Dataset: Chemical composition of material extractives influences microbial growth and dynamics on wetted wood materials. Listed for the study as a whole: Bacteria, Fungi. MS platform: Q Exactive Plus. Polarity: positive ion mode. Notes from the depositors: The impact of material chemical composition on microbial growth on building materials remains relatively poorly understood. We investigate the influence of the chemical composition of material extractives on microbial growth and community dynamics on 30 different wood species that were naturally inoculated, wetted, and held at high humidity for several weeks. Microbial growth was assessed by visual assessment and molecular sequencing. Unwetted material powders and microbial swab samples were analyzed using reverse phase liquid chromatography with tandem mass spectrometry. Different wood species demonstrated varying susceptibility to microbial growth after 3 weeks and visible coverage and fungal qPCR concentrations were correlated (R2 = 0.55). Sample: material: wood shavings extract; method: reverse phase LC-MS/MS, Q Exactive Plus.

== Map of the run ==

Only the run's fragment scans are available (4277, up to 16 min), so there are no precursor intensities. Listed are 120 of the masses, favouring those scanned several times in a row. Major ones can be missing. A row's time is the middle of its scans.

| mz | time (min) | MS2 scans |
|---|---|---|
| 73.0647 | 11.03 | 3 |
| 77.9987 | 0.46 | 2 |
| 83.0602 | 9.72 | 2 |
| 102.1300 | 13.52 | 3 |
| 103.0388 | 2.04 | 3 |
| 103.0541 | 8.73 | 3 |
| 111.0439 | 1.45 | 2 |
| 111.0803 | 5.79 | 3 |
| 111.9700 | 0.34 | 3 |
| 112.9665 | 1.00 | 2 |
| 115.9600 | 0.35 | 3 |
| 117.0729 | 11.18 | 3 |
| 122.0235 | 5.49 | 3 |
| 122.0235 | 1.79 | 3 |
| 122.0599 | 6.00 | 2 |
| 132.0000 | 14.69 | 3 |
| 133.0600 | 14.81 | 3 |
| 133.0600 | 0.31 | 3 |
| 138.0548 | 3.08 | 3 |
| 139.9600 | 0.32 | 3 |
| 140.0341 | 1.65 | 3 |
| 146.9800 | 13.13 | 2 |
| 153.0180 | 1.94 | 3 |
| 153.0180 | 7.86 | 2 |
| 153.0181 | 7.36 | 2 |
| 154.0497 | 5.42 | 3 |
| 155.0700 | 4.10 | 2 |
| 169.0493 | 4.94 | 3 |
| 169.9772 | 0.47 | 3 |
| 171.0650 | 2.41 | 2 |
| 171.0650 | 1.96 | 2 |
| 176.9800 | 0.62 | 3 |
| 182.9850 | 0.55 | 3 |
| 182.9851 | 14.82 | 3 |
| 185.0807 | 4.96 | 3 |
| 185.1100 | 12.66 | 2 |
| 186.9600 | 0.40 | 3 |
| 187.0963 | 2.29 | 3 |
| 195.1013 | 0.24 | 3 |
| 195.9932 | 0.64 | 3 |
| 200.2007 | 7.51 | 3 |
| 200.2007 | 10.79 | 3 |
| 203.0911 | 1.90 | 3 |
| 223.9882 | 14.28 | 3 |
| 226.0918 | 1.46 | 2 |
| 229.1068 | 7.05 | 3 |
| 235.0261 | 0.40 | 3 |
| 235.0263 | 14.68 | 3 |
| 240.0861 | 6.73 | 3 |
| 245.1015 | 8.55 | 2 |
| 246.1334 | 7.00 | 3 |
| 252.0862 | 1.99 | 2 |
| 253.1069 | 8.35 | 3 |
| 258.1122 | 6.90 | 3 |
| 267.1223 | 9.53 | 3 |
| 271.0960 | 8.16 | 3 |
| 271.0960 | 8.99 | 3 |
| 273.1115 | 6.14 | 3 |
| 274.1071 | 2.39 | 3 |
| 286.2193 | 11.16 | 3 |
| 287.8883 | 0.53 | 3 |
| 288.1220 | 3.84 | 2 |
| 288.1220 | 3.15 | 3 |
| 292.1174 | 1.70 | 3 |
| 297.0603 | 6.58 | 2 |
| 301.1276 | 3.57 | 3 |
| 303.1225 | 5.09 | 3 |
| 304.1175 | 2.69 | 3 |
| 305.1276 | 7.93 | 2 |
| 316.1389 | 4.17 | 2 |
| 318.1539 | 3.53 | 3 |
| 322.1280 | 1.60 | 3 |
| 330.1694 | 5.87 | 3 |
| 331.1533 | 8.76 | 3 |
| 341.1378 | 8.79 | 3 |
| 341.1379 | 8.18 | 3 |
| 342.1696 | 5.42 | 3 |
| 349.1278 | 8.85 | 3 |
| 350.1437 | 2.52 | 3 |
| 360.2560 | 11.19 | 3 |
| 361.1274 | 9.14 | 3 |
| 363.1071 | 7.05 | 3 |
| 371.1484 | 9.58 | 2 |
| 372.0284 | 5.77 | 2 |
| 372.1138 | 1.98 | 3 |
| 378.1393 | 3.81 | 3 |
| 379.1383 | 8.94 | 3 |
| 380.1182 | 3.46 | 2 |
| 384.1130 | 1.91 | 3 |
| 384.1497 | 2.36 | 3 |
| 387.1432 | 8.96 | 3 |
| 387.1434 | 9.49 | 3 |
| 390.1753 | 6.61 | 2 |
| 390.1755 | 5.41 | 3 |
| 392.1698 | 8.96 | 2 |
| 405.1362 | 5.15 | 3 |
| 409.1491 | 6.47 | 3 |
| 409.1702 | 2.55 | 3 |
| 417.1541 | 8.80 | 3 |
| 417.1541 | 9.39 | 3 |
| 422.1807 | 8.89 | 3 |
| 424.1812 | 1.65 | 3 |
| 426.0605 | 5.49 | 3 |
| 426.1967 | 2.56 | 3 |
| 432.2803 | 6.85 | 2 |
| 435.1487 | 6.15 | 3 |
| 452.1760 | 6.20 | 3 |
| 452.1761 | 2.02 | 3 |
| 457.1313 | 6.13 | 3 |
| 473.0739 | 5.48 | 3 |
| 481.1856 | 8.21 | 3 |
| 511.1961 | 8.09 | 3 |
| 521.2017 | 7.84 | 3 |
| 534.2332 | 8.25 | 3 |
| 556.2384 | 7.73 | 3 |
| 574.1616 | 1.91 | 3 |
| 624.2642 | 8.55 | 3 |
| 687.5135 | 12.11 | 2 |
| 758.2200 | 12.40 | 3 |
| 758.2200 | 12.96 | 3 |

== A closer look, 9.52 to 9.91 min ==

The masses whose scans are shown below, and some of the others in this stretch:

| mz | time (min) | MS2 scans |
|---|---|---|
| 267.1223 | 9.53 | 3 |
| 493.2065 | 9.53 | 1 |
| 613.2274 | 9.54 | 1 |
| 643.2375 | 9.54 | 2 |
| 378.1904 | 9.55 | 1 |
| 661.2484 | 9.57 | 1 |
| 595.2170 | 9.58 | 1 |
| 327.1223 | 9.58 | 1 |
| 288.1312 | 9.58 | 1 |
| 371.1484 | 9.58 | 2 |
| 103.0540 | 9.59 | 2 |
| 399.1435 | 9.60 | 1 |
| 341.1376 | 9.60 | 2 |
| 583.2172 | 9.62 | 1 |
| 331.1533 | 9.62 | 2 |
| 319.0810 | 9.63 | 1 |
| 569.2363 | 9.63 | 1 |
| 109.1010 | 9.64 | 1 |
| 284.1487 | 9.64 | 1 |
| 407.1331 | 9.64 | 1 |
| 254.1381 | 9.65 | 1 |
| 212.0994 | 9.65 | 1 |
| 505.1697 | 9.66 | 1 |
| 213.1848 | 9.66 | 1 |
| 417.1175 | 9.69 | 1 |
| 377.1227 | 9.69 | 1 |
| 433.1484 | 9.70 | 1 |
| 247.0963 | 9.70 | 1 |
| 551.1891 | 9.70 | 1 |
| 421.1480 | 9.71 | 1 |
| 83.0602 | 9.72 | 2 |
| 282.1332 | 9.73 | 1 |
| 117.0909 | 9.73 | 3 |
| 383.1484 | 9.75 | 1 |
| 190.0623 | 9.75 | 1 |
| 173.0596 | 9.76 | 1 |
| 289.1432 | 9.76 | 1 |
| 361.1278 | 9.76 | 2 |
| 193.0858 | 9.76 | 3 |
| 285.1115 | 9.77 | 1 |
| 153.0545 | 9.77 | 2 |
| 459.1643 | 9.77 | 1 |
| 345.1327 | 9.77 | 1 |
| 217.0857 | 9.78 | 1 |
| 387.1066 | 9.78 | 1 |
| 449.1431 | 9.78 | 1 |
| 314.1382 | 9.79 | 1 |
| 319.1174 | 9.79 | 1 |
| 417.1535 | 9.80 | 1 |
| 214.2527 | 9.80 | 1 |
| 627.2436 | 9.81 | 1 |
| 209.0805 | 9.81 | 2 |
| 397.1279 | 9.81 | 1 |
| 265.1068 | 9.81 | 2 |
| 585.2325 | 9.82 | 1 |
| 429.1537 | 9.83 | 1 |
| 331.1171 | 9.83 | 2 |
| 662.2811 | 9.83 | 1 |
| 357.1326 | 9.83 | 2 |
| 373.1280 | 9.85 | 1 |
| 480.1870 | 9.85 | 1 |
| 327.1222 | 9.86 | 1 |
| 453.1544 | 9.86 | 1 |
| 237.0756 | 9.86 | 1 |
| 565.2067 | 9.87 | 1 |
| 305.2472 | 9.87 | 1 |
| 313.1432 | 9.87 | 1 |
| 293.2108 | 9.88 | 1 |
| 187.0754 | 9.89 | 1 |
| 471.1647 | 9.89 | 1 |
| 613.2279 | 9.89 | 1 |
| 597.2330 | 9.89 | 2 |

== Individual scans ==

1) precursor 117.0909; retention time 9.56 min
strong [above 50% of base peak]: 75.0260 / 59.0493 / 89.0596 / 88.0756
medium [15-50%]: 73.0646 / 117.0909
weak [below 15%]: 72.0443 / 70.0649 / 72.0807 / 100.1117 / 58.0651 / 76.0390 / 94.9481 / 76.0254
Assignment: Possibly a dimer of the ion at 59.0493. Neutral losses: C2H4 to 89.0596. Small ions: 89.0596 C4H9O2+, 88.0756 C4H10NO+, 73.0646 C4H9O+, 72.0807 C4H10N+, 72.0443 C3H6NO+, 70.0649 C4H8N+, 59.0493 C3H7O+, 58.0651 C3H8N+.

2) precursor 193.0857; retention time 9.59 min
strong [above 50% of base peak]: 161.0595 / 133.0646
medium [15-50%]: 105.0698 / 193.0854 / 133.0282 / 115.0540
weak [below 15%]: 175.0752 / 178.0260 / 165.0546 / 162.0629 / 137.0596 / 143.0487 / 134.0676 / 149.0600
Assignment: Composition C11H13O3+; not identified further. Confidence 1.00. Class: Phenols. May be an in-source fragment.
Peak formulas, by exact mass: 105.0698 C8H9+ (loss of C3H4O3) | 115.0540 C9H7+ (loss of C2H6O3) | 133.0282 C8H5O2+ (loss of C3H8O) | 133.0646 C9H9O+ (loss of C2H4O2) | 137.0596 C8H9O2+ (loss of C3H4O) | 143.0487 C10H7O+ | 149.0600 C9H9O2+ (loss of C2H4O) | 161.0595 C10H9O2+ (loss of CH4O) | 165.0546 C9H9O3+ (loss of C2H4) | 175.0752 C11H11O2+ (loss of H2O) | 193.0854 C11H13O3+ (precursor)

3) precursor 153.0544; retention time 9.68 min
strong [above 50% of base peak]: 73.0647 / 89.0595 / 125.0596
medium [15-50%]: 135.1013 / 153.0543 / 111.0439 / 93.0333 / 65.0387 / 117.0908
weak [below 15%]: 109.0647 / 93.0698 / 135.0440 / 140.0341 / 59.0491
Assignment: Composition C8H9O3+; not identified further. May be an in-source fragment.

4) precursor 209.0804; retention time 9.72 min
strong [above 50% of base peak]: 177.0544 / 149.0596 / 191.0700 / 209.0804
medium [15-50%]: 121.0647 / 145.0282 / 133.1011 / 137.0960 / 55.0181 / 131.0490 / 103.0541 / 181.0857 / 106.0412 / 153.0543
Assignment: Level 3: C11H12O4 | [M+H]+ | Sinapaldehyde or isomer | O=CC=Cc1cc(OC)c(O)c(OC)c1. Compound class: Benzenoids > Phenols.
Peak formulas, by exact mass: 55.0181 C3H3O+ | 103.0541 C8H7+ | 121.0647 C8H9O+ (loss of C3H4O3) | 131.0490 C9H7O+ (loss of C2H6O3) | 145.0282 C9H5O2+ | 149.0596 C9H9O2+ (loss of C2H4O2) | 153.0543 C8H9O3+ (loss of C3H4O) | 177.0544 C10H9O3+ (loss of CH4O) | 191.0700 C11H11O3+ (loss of H2O) | 209.0804 C11H13O4+ (precursor)

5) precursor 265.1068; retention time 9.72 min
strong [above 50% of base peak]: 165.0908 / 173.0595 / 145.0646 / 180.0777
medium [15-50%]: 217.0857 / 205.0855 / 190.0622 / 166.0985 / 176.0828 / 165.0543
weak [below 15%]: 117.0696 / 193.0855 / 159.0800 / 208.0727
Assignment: Composition C14H17O5+; not identified further. Confidence 0.93.
Peak formulas, by exact mass: 117.0696 C9H9+ | 145.0646 C10H9O+ | 159.0800 C11H11O+ | 165.0543 C9H9O3+ | 165.0908 C10H13O2+ | 166.0985 C10H14O2+• | 173.0595 C11H9O2+ (loss of C3H8O3) | 176.0828 C11H12O2+• | 180.0777 C10H12O3+• | 190.0622 C11H10O3+• | 193.0855 C11H13O3+ (loss of C3H4O2) | 205.0855 C12H13O3+ (loss of C2H4O2) | 208.0727 C11H12O4+• | 217.0857 C13H13O3+ (loss of CH4O2)

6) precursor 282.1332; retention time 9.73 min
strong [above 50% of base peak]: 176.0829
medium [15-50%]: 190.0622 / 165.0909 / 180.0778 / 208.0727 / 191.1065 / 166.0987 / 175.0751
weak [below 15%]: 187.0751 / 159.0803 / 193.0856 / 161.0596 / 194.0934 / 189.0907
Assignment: Composition C14H20NO5+; not identified further. Confidence 0.99.
Peak formulas, by exact mass: 159.0803 C11H11O+ | 161.0596 C10H9O2+ | 165.0909 C10H13O2+ | 166.0987 C10H14O2+• | 175.0751 C11H11O2+ | 176.0829 C11H12O2+• | 180.0778 C10H12O3+• | 187.0751 C12H11O2+ | 189.0907 C12H13O2+ (loss of C2H7NO3) | 190.0622 C11H10O3+• | 191.1065 C12H15O2+ (loss of C2H5NO3) | 193.0856 C11H13O3+ (loss of C3H7NO2) | 208.0727 C11H12O4+•

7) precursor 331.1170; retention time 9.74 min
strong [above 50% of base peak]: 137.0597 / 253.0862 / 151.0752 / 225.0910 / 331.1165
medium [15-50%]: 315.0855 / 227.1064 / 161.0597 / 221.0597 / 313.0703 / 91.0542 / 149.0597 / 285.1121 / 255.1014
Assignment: Likely formula C18H18O6 ([M+H]+, ion C18H19O6+). Confidence 0.94.
Peak formulas, by exact mass: 91.0542 C7H7+ | 137.0597 C8H9O2+ | 149.0597 C9H9O2+ | 151.0752 C9H11O2+ | 161.0597 C10H9O2+ | 221.0597 C15H9O2+ | 225.0910 C15H13O2+ | 227.1064 C15H15O2+ | 253.0862 C16H13O3+ (loss of C2H6O3) | 255.1014 C16H15O3+ (loss of C2H4O3) | 285.1121 C17H17O4+ (loss of CH2O2) | 315.0855 C17H15O6+ (loss of CH4) | 331.1165 C18H19O6+ (precursor)
Candidates for C18H18O6 [M+H]+, with the chance of each: 3,4-bis(4-hydroxy-3-methoxyphenyl)oxolan-2-one, COc1cc(C2COC(=O)C2c2ccc(O)c(OC)c2)ccc1O: 0.11 | Ficusal, COc1cc(C2Oc3c(OC)cc(C=O)cc3C2CO)ccc1O: 0.07 | COc1cc(O)cc(C2Oc3c(OC)cc(C=O)cc3C2CO)c1: 0.05 | something else: 0.77

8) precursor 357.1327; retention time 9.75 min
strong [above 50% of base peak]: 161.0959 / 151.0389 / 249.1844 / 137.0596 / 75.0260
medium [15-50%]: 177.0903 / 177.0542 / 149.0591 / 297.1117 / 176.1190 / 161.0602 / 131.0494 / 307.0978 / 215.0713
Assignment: Composition C20H21O6+; not identified further. Confidence 1.00.
Peak formulas, by exact mass: 131.0494 C9H7O+ | 137.0596 C8H9O2+ | 149.0591 C9H9O2+ | 151.0389 C8H7O3+ | 161.0602 C10H9O2+ | 161.0959 C11H13O+ | 176.1190 C12H16O+• | 177.0542 C10H9O3+ | 177.0903 C11H13O2+ | 297.1117 C18H17O4+ (loss of C2H4O2)

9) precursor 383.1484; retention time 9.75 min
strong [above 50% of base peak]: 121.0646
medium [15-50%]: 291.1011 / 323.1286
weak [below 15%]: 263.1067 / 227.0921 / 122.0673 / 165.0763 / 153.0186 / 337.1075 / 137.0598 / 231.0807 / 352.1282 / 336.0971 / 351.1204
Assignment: Composition C22H23O6+; not identified further. Confidence 0.99.
Peak formulas, by exact mass: 121.0646 C8H9O+ | 137.0598 C8H9O2+ | 153.0186 C7H5O4+ | 165.0763 C6H13O5+ | 231.0807 C17H11O+ | 263.1067 C18H15O2+ | 291.1011 C19H15O3+ (loss of C3H8O3) | 323.1286 C20H19O4+ (loss of C2H4O2) | 337.1075 C20H17O5+ (loss of C2H6O)

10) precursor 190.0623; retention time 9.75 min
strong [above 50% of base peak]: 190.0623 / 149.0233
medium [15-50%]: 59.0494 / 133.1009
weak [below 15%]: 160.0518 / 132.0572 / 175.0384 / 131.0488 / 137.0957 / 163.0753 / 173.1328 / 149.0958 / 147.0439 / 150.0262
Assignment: Neutral losses: CH2O to 160.0518. Small ions: 59.0494 C3H7O+.

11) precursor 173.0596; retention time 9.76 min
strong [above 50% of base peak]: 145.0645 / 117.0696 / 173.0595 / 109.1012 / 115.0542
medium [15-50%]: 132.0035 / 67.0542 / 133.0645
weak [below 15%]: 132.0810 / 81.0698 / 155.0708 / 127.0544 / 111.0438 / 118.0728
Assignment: Composition C11H9O2+; not identified further. Confidence 0.99.
Peak formulas, by exact mass: 115.0542 C9H7+ (loss of C2H2O2) | 117.0696 C9H9+ (loss of C2O2) | 127.0544 C10H7+ (loss of CH2O2) | 145.0645 C10H9O+ (loss of CO) | 173.0595 C11H9O2+ (precursor)

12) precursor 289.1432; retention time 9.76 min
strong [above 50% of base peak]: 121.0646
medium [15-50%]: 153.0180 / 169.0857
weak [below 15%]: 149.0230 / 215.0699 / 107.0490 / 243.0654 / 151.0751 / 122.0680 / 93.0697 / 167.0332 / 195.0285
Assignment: Composition C17H21O4+; not identified further. Confidence 1.00.
Peak formulas, by exact mass: 93.0697 C7H9+ | 107.0490 C7H7O+ | 121.0646 C8H9O+ | 149.0230 C8H5O3+ | 151.0751 C9H11O2+ | 153.0180 C7H5O4+ | 169.0857 C9H13O3+ | 215.0699 C13H11O3+ (loss of C4H10O)

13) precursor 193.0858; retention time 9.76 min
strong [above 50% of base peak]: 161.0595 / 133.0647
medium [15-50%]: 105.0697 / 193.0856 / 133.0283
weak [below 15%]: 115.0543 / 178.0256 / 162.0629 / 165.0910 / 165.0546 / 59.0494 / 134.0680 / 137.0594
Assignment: Composition C11H13O3+; not identified further. Confidence 1.00. Class: Phenols.
Peak formulas, by exact mass: 59.0494 C3H7O+ | 105.0697 C8H9+ (loss of C3H4O3) | 115.0543 C9H7+ (loss of C2H6O3) | 133.0283 C8H5O2+ (loss of C3H8O) | 133.0647 C9H9O+ (loss of C2H4O2) | 161.0595 C10H9O2+ (loss of CH4O) | 165.0546 C9H9O3+ (loss of C2H4) | 165.0910 C10H13O2+ (loss of CO) | 193.0856 C11H13O3+ (precursor)

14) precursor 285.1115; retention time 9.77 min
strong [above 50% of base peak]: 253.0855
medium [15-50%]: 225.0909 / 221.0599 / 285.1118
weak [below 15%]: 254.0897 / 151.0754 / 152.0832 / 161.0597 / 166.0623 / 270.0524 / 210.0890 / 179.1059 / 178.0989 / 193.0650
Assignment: Composition C17H17O4+; not identified further. Confidence 0.99.
Peak formulas, by exact mass: 151.0754 C9H11O2+ | 152.0832 C9H12O2+• | 161.0597 C10H9O2+ | 193.0650 C14H9O+ (loss of C3H8O3) | 221.0599 C15H9O2+ | 225.0909 C15H13O2+ (loss of C2H4O2) | 253.0855 C16H13O3+ (loss of CH4O) | 285.1118 C17H17O4+ (precursor)

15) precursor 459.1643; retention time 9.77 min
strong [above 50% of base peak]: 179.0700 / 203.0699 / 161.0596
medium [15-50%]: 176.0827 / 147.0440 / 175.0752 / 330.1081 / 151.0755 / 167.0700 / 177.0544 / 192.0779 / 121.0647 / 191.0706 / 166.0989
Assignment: Likely formula C24H26O9 ([M+H]+, ion C24H27O9+). Confidence 0.82.
Peak formulas, by exact mass: 121.0647 C8H9O+ | 147.0440 C9H7O2+ | 151.0755 C9H11O2+ | 161.0596 C10H9O2+ | 166.0989 C10H14O2+• | 167.0700 C9H11O3+ | 175.0752 C11H11O2+ | 176.0827 C11H12O2+• | 177.0544 C10H9O3+ | 179.0700 C10H11O3+ | 191.0706 C11H11O3+ | 192.0779 C11H12O3+• | 203.0699 C12H11O3+

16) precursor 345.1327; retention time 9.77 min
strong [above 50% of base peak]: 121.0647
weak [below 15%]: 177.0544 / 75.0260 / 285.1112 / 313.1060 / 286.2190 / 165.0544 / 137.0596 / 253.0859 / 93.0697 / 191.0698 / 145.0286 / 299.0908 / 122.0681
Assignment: Likely formula C19H20O6 ([M+H]+, ion C19H21O6+). Confidence 0.82.
Peak formulas, by exact mass: 93.0697 C7H9+ | 121.0647 C8H9O+ | 137.0596 C8H9O2+ | 145.0286 C9H5O2+ | 165.0544 C9H9O3+ | 177.0544 C10H9O3+ | 191.0698 C11H11O3+ | 253.0859 C16H13O3+ (loss of C3H8O3) | 285.1112 C17H17O4+ (loss of C2H4O2) | 299.0908 C17H15O5+ (loss of C2H6O) | 313.1060 C18H17O5+ (loss of CH4O)

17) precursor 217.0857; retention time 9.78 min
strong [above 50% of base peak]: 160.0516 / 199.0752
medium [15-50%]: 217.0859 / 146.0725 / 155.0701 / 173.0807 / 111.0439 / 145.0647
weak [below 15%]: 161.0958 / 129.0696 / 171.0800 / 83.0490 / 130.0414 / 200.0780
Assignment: Composition C13H13O3+; not identified further. Confidence 1.00.
Peak formulas, by exact mass: 83.0490 C5H7O+ | 111.0439 C6H7O2+ | 129.0696 C10H9+ (loss of C3H4O3) | 145.0647 C10H9O+ (loss of C3H4O2) | 146.0725 C10H10O+• | 160.0516 C10H8O2+• | 161.0958 C11H13O+ (loss of C2O2) | 171.0800 C12H11O+ (loss of CH2O2) | 199.0752 C13H11O2+ (loss of H2O) | 217.0859 C13H13O3+ (precursor)

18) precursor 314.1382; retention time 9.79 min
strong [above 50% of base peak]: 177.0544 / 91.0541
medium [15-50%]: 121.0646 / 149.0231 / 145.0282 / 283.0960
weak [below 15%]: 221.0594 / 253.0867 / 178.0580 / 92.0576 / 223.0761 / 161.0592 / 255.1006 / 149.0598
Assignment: [M+H]+ of C18H19NO4. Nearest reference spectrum feruloyltyramine, c1(O)ccc(CCNC(=O)C=Cc2ccc(O)c(OC)c2)cc1; the fit is partial, so an isomer is as likely.
Peak formulas, by exact mass: 91.0541 C7H7+ | 121.0646 C8H9O+ | 145.0282 C9H5O2+ | 149.0598 C9H9O2+ | 177.0544 C10H9O3+

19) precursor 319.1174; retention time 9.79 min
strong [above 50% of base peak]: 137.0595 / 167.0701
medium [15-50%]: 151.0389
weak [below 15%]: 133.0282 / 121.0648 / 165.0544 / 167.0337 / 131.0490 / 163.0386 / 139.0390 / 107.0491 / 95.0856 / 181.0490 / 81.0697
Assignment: Likely formula C17H18O6 ([M+H]+, ion C17H19O6+). Confidence 0.95.
Peak formulas, by exact mass: 121.0648 C8H9O+ | 131.0490 C9H7O+ | 133.0282 C8H5O2+ | 137.0595 C8H9O2+ | 139.0390 C7H7O3+ | 151.0389 C8H7O3+ | 163.0386 C9H7O3+ | 165.0544 C9H9O3+ | 167.0337 C8H7O4+ | 167.0701 C9H11O3+

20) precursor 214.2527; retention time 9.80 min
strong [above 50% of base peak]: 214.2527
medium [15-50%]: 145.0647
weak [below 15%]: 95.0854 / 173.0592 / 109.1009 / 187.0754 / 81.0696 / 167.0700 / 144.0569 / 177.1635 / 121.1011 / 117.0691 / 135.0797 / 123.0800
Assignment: Composition C14H32N+; not identified further. This scan alone may not settle the call.

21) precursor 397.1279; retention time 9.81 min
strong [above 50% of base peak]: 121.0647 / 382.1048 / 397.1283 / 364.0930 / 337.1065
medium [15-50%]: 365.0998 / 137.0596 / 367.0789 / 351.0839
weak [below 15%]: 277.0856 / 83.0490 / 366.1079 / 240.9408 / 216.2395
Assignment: Tentative composition C22H21O7+. Confidence 0.81.
Peak formulas, by exact mass: 83.0490 C5H7O+ | 121.0647 C8H9O+ | 137.0596 C8H9O2+ | 277.0856 C18H13O3+ | 337.1065 C20H17O5+ (loss of C2H4O2) | 364.0930 C21H16O6+• | 382.1048 C21H18O7+• | 397.1283 C22H21O7+ (precursor)

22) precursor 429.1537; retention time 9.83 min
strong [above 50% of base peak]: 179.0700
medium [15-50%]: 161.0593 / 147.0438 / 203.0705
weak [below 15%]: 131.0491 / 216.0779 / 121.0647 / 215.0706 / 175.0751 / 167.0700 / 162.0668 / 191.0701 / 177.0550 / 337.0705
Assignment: Tentative composition C23H25O8+. Confidence 0.81.
Peak formulas, by exact mass: 121.0647 C8H9O+ | 131.0491 C9H7O+ | 147.0438 C9H7O2+ | 161.0593 C10H9O2+ | 167.0700 C9H11O3+ | 175.0751 C11H11O2+ | 177.0550 C10H9O3+ | 179.0700 C10H11O3+ | 191.0701 C11H11O3+ | 203.0705 C12H11O3+ | 215.0706 C13H11O3+ | 216.0779 C13H12O3+•

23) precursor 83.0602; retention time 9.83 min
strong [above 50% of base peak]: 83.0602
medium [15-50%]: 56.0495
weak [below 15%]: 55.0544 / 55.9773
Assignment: Likely formula C4H6N2 ([M+H]+, ion C4H7N2+). Confidence 0.99.
Peak formulas, by exact mass: 56.0495 C3H6N+ (loss of HCN) | 83.0602 C4H7N2+ (precursor)
Candidates for C4H6N2 [M+H]+, with the chance of each: Fomepizole, Cc1cn[nH]c1: 0.38 | 1-Methylimidazole, Cn1ccnc1: 0.12 | 4-methylimidazole, Cc1cnc[nH]1: 0.06 | something else: 0.44

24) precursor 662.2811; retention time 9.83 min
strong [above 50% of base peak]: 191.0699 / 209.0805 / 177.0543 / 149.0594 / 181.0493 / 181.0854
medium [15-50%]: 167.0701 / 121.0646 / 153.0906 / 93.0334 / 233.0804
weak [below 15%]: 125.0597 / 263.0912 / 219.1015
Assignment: Likely formula C33H40O13 ([M+NH4]+, ion C33H44NO13+). Confidence 0.99.
Peak formulas, by exact mass: 93.0334 C6H5O+ | 121.0646 C8H9O+ | 125.0597 C7H9O2+ | 149.0594 C9H9O2+ | 153.0906 C9H13O2+ | 167.0701 C9H11O3+ | 177.0543 C10H9O3+ | 181.0493 C9H9O4+ | 181.0854 C10H13O3+ | 191.0699 C11H11O3+ | 209.0805 C11H13O4+ | 219.1015 C13H15O3+ | 233.0804 C13H13O4+ | 263.0912 C14H15O5+

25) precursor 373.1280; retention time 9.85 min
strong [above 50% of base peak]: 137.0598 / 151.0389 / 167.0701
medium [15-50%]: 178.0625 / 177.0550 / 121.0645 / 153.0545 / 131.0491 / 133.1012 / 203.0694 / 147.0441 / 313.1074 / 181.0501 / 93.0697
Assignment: Tentative composition C20H21O7+. Confidence 0.65.
Peak formulas, by exact mass: 93.0697 C7H9+ | 121.0645 C8H9O+ | 131.0491 C9H7O+ | 133.1012 C10H13+ | 137.0598 C8H9O2+ | 147.0441 C9H7O2+ | 151.0389 C8H7O3+ | 153.0545 C8H9O3+ | 167.0701 C9H11O3+ | 177.0550 C10H9O3+ | 178.0625 C10H10O3+• | 181.0501 C9H9O4+ | 203.0694 C12H11O3+ | 313.1074 C18H17O5+ (loss of C2H4O2)

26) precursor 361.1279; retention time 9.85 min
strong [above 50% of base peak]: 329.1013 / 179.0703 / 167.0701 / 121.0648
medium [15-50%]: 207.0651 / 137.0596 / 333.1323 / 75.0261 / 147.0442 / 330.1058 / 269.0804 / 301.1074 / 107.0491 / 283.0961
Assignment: Composition C19H21O7+; not identified further. Confidence 0.98.
Peak formulas, by exact mass: 107.0491 C7H7O+ | 121.0648 C8H9O+ | 137.0596 C8H9O2+ | 147.0442 C9H7O2+ | 167.0701 C9H11O3+ | 179.0703 C10H11O3+ | 207.0651 C11H11O4+ | 269.0804 C16H13O4+ (loss of C3H8O3) | 283.0961 C17H15O4+ (loss of C2H6O3) | 301.1074 C17H17O5+ (loss of C2H4O2) | 329.1013 C18H17O6+ (loss of CH4O) | 333.1323 C18H21O6+ (loss of CO)

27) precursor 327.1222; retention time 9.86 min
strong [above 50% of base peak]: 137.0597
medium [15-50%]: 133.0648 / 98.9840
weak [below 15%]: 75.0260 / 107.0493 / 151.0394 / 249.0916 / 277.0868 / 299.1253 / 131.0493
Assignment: Composition C19H19O5+; not identified further. Confidence 0.97.
Peak formulas, by exact mass: 107.0493 C7H7O+ | 133.0648 C9H9O+ | 137.0597 C8H9O2+ | 151.0394 C8H7O3+ | 249.0916 C17H13O2+ (loss of C2H6O3)

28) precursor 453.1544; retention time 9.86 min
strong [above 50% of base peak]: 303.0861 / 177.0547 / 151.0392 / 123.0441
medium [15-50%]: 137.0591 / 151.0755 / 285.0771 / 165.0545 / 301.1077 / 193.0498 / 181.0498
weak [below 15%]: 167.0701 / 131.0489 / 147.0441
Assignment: Likely formula C25H24O8 ([M+H]+, ion C25H25O8+). Confidence 0.94. Class: Flavonoids.
Peak formulas, by exact mass: 123.0441 C7H7O2+ | 131.0489 C9H7O+ | 137.0591 C8H9O2+ | 147.0441 C9H7O2+ | 151.0392 C8H7O3+ | 151.0755 C9H11O2+ | 165.0545 C9H9O3+ | 167.0701 C9H11O3+ | 177.0547 C10H9O3+ | 181.0498 C9H9O4+ | 193.0498 C10H9O4+ | 301.1077 C17H17O5+ | 303.0861 C16H15O6+

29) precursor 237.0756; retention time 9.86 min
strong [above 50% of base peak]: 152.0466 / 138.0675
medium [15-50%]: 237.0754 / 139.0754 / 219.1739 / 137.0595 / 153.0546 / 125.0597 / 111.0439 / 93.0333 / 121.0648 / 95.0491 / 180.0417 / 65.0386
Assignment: Composition C12H13O5+; not identified further. Confidence 0.98.
Peak formulas, by exact mass: 65.0386 C5H5+ | 93.0333 C6H5O+ | 95.0491 C6H7O+ | 111.0439 C6H7O2+ | 121.0648 C8H9O+ | 125.0597 C7H9O2+ | 137.0595 C8H9O2+ | 138.0675 C8H10O2+• | 139.0754 C8H11O2+ (loss of C4H2O3) | 152.0466 C8H8O3+• | 153.0546 C8H9O3+ (loss of C4H4O2) | 180.0417 C9H8O4+• | 237.0754 C12H13O5+ (precursor)

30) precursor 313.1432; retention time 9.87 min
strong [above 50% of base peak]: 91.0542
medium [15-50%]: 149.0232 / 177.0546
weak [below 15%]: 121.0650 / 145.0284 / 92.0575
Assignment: Composition C19H21O4+; not identified further. Confidence 1.00. Class: Benzene and substituted derivatives.
Peak formulas, by exact mass: 91.0542 C7H7+ | 121.0650 C8H9O+ | 145.0284 C9H5O2+ | 149.0232 C8H5O3+ | 177.0546 C10H9O3+

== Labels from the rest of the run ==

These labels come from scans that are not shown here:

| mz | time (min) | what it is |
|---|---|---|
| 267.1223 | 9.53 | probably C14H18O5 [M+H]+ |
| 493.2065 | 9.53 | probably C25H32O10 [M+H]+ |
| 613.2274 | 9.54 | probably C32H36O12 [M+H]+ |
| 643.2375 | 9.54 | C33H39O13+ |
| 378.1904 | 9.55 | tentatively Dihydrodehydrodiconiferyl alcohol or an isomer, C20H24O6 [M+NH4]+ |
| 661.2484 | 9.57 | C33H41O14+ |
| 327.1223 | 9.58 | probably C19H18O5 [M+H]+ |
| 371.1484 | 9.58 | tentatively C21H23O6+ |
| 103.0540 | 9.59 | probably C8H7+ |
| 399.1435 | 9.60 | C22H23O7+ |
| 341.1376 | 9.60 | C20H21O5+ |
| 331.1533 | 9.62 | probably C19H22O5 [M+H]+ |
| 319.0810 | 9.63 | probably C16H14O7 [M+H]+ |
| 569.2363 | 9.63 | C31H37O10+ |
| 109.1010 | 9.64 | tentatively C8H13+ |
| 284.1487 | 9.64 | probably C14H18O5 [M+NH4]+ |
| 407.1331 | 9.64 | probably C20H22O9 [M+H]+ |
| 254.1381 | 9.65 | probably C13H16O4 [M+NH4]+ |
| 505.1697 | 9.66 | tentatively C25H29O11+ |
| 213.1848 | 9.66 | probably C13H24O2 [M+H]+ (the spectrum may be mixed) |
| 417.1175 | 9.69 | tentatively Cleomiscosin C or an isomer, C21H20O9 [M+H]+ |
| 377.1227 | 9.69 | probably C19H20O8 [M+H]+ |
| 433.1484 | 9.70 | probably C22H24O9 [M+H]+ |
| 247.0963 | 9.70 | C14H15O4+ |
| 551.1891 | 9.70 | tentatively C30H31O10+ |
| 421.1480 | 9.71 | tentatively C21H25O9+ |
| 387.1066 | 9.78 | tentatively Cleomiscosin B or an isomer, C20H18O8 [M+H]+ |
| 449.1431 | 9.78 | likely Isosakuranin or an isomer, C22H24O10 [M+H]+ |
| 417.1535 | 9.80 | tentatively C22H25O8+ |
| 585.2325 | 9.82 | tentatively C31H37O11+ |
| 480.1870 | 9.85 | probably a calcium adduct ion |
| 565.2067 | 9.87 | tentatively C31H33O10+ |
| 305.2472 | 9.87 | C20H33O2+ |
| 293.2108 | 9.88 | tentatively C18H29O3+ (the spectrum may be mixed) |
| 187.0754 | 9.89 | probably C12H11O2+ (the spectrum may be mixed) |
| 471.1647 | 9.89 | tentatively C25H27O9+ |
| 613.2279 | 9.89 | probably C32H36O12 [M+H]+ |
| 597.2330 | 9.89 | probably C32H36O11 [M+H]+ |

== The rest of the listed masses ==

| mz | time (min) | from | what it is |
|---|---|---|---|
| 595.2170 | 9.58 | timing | probably [M+H-H2O]+ of the molecule that gives 613.2274 (C32H36O12) |
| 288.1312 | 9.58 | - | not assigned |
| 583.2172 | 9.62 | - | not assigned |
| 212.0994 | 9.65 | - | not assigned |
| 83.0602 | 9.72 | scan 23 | probably C4H6N2 [M+H]+ |
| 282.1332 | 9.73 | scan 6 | C14H20NO5+ |
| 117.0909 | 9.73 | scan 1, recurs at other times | not assigned (perhaps background, or a peak's tail) |
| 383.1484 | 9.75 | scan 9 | C22H23O6+ |
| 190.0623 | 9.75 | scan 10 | not assigned |
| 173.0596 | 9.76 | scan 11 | C11H9O2+ |
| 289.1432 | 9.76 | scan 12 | C17H21O4+ |
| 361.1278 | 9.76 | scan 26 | C19H21O7+ |
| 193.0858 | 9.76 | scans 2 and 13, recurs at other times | C11H13O3+ (perhaps background, or a peak's tail) |
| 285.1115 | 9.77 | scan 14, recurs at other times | C17H17O4+ (perhaps background, or a peak's tail) |
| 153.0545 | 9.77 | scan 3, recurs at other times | probably C8H9O3+ (perhaps background, or a peak's tail) |
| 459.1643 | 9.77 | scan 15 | probably C24H26O9 [M+H]+ |
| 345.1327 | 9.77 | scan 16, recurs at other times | probably C19H20O6 [M+H]+ (perhaps background, or a peak's tail) |
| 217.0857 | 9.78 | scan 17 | C13H13O3+ |
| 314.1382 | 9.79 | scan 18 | tentatively feruloyltyramine or an isomer, C18H19NO4 [M+H]+ |
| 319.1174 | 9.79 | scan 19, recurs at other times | probably C17H18O6 [M+H]+ (perhaps background, or a peak's tail) |
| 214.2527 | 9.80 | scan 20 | probably C14H32N+ |
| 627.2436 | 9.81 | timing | probably [M+H-H2O]+ of the molecule that gives 662.2811 (C33H40O13) |
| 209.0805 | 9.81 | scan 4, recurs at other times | tentatively Sinapaldehyde or an isomer, C11H12O4 [M+H]+ (perhaps background, or a peak's tail) |
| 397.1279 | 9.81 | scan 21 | tentatively C22H21O7+ |
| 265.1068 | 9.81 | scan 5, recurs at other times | C14H17O5+ (perhaps background, or a peak's tail) |
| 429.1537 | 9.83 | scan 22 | tentatively C23H25O8+ |
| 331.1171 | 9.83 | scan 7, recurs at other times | probably C18H18O6 [M+H]+ (perhaps background, or a peak's tail) |
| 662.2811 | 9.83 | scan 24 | probably C33H40O13 [M+NH4]+ |
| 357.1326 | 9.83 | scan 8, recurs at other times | C20H21O6+ (perhaps background, or a peak's tail) |
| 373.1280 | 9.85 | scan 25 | tentatively C20H21O7+ |
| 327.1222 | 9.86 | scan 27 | C19H19O5+ |
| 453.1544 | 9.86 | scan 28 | probably C25H24O8 [M+H]+ |
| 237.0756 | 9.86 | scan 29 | C12H13O5+ |
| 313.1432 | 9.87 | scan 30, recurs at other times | C19H21O4+ (perhaps background, or a peak's tail) |

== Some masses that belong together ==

- At 9.54 min, 2 masses probably come from one molecule, C32H36O12: 613.2274 [M+H]+ and 595.2170 [M+H-H2O]+.
- At 9.83 min, 2 masses probably come from one molecule, C33H40O13: 662.2811 [M+NH4]+ and 627.2436 [M+H-H2O]+.